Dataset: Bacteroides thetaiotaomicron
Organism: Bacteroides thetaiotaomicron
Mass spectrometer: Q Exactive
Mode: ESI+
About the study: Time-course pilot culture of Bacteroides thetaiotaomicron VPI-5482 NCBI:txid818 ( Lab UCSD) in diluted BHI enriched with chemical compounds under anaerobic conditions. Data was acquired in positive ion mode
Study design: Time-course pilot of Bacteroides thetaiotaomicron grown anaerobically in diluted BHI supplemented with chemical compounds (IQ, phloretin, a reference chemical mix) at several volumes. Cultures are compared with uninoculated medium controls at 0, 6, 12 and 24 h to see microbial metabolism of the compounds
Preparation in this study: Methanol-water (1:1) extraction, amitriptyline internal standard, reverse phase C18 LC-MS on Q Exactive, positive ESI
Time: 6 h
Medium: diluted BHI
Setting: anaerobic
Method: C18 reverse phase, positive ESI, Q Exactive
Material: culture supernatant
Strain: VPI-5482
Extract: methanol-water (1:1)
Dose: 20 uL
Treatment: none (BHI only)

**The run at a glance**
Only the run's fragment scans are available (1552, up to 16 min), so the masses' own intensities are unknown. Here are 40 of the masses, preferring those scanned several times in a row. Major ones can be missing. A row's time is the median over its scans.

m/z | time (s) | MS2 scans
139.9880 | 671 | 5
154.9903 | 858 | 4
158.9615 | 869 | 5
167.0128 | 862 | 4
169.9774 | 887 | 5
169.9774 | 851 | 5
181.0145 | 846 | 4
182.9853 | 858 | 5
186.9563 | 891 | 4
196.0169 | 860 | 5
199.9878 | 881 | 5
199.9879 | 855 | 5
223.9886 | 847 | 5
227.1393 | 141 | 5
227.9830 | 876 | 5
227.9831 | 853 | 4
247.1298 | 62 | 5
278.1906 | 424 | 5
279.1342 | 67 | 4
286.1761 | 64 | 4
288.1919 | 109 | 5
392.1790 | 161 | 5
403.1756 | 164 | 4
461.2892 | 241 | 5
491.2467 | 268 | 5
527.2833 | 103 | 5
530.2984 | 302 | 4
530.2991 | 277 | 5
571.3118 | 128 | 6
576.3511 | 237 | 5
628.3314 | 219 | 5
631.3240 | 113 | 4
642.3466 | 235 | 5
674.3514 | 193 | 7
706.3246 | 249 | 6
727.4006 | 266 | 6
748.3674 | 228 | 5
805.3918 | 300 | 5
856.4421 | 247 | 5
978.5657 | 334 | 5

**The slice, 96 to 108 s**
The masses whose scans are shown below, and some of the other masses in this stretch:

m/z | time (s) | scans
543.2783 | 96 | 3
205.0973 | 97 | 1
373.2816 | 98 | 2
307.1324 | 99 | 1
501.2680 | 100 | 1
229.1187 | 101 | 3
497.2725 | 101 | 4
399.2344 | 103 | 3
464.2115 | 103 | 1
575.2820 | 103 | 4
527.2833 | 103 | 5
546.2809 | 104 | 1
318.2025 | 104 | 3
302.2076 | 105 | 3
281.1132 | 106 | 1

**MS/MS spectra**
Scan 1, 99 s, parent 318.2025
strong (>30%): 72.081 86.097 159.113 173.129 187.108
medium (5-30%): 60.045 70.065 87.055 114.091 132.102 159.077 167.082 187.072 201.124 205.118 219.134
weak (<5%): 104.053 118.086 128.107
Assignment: C14H28N3O5+; most likely C14H27N3O5 as [M+H]+. No structure assigned. (p = 0.98).
Peak assignments:
60.045 C2H6NO+
70.065 C4H8N+
72.081 C4H10N+
86.097 C5H12N+
87.055 C3H7N2O+
114.091 C6H12NO+
118.086 C5H12NO2+
132.102 C6H14NO2+
159.077 C6H11N2O3+
159.113 C7H15N2O2+
167.082 C8H11N2O2+
173.129 C8H17N2O2+
187.072 C7H11N2O4+
187.108 C8H15N2O3+
201.124 C9H17N2O3+
205.118 C8H17N2O4+
219.134 C9H19N2O4+ loss of C5H9NO
Structure candidates for C14H27N3O5 [M+H]+, most likely first:
Ser-Val-Ile, CCC(C)C(NC(=O)C(NC(=O)C(N)CO)C(C)C)C(=O)O (0.20)
Ser-Val-Leu, CC(C)CC(NC(=O)C(NC(=O)C(N)CO)C(C)C)C(=O)O (0.15)
Ser-Leu-Val, CC(C)CC(NC(=O)C(N)CO)C(=O)NC(C(=O)O)C(C)C (0.07)
not listed (0.58)

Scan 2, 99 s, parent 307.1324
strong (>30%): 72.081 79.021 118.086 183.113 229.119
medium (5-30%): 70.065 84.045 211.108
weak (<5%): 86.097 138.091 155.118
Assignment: Tentative composition C12H23N2O5S+. The call may need more than this one scan. (p = 0.69).
Peak assignments:
70.065 C4H8N+
72.081 C4H10N+
79.021 C2H7OS+
84.045 C4H6NO+
86.097 C5H12N+
118.086 C5H12NO2+
183.113 C9H15N2O2+
211.108 C10H15N2O3+
229.119 C10H17N2O4+ loss of C2H6OS

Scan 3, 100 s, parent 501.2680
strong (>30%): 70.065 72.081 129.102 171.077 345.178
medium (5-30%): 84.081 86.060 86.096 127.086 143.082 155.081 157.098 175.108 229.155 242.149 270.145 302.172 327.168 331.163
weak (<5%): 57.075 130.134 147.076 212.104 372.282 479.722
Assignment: Tentative composition C21H37N6O8+. (p = 0.69).
Peak assignments:
70.065 C4H8N+
72.081 C4H10N+
84.081 C5H10N+
86.060 C4H8NO+
86.096 C5H12N+
127.086 C6H11N2O+
129.102 C6H13N2O+
130.134 C6H16N3+
143.082 C6H11N2O2+
147.076 C5H11N2O3+
155.081 C7H11N2O2+
157.098 C7H13N2O2+
171.077 C7H11N2O3+
175.108 C7H15N2O3+
212.104 C9H14N3O3+
229.155 C11H21N2O3+
242.149 C9H18N6O2+•
270.145 C12H20N3O4+
331.163 C15H25NO7+•
345.178 C14H25N4O6+

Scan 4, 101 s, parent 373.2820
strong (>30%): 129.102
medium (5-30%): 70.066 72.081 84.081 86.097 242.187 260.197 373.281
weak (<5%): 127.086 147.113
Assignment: Tentatively Lys-Ile-Leu, CCC(C)C(NC(=O)C(N)CCCCN)C(=O)NC(CC(C)C)C(=O)O or a related isomer (C18H36N4O4, [M+H]+). (p = 0.52).
Peak assignments:
70.066 C4H8N+
72.081 C4H10N+
84.081 C5H10N+
86.097 C5H12N+
129.102 C6H13N2O+
242.187 C12H24N3O2+
260.197 C12H26N3O3+
373.281 C18H37N4O4+ precursor

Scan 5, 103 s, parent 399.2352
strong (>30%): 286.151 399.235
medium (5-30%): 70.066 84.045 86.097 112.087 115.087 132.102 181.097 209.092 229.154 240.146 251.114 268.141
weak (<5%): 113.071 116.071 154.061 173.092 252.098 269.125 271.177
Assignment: Likely magnesium adduct ion: MgC18H35N2O6+. (p = 0.51)

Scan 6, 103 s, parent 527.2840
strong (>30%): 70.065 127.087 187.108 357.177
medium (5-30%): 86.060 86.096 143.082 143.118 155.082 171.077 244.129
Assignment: C23H39N6O8+; most likely C23H38N6O8 as [M+H]+. No structure assigned. (p = 0.87).
Peak assignments:
70.065 C4H8N+
86.060 C4H8NO+
86.096 C5H12N+
127.087 C6H11N2O+
143.082 C6H11N2O2+
143.118 C7H15N2O+
155.082 C7H11N2O2+
171.077 C7H11N2O3+
187.108 C8H15N2O3+
244.129 C10H18N3O4+
357.177 C15H25N4O6+

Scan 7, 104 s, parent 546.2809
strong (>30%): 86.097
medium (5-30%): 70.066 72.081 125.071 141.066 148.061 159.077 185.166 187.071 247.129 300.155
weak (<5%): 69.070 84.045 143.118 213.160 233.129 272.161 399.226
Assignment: Tentative formulas, best first: C28H40N3O8+, score 0.24. Fragments with one fitting formula: 159.077 C6H11N2O3+, 148.061 C5H10NO4+, 141.066 C6H9N2O2+, 125.071 C6H9N2O+, 86.097 C5H12N+, 72.081 C4H10N+, 70.066 C4H8N+.

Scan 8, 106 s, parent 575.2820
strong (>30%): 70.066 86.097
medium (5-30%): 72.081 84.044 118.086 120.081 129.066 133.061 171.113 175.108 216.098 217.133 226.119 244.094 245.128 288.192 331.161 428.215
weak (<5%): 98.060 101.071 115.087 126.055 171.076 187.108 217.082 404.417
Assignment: Tentatively NC(=O)CCC(NC(=O)C1CCCN1C(=O)C1CCCN1C(=O)C(N)Cc1ccccc1)C(=O)NC(CO)C(=O)O or a related isomer (C27H38N6O8, [M+H]+). (p = 0.61).
Peak assignments:
70.066 C4H8N+
72.081 C4H10N+
84.044 C4H6NO+
86.097 C5H12N+
98.060 C5H8NO+
118.086 C5H12NO2+
120.081 C8H10N+
126.055 C6H8NO2+
129.066 C5H9N2O2+
133.061 C4H9N2O3+
171.113 C8H15N2O2+
175.108 C7H15N2O3+
216.098 C8H14N3O4+
217.133 C13H17N2O+
226.119 C10H16N3O3+
244.094 C9H14N3O5+
245.128 C14H17N2O2+
288.192 C13H26N3O4+
331.161 C13H23N4O6+
428.215 C18H30N5O7+

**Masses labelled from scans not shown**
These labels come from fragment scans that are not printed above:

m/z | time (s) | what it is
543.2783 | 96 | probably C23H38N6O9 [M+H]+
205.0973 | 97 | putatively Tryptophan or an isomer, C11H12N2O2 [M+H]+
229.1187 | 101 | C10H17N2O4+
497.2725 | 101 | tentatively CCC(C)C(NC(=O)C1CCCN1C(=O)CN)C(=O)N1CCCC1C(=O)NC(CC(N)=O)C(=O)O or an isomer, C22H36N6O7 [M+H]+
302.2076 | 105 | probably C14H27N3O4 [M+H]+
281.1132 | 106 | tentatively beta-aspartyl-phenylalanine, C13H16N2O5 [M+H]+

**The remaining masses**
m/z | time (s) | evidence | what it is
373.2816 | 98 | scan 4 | tentatively Lys-Ile-Leu or an isomer, C18H36N4O4 [M+H]+
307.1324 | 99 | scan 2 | tentatively C12H23N2O5S+
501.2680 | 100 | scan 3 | tentatively C21H37N6O8+
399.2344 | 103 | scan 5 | probably a magnesium adduct ion
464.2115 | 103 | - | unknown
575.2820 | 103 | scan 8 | tentatively NC(=O)CCC(NC(=O)C1CCCN1C(=O)C1CCCN1C(=O)C(N)Cc1ccccc1)C(=O)NC(CO)C(=O)O or an isomer, C27H38N6O8 [M+H]+
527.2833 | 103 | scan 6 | probably C23H38N6O8 [M+H]+
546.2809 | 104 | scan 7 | unknown
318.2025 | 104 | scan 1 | probably C14H27N3O5 [M+H]+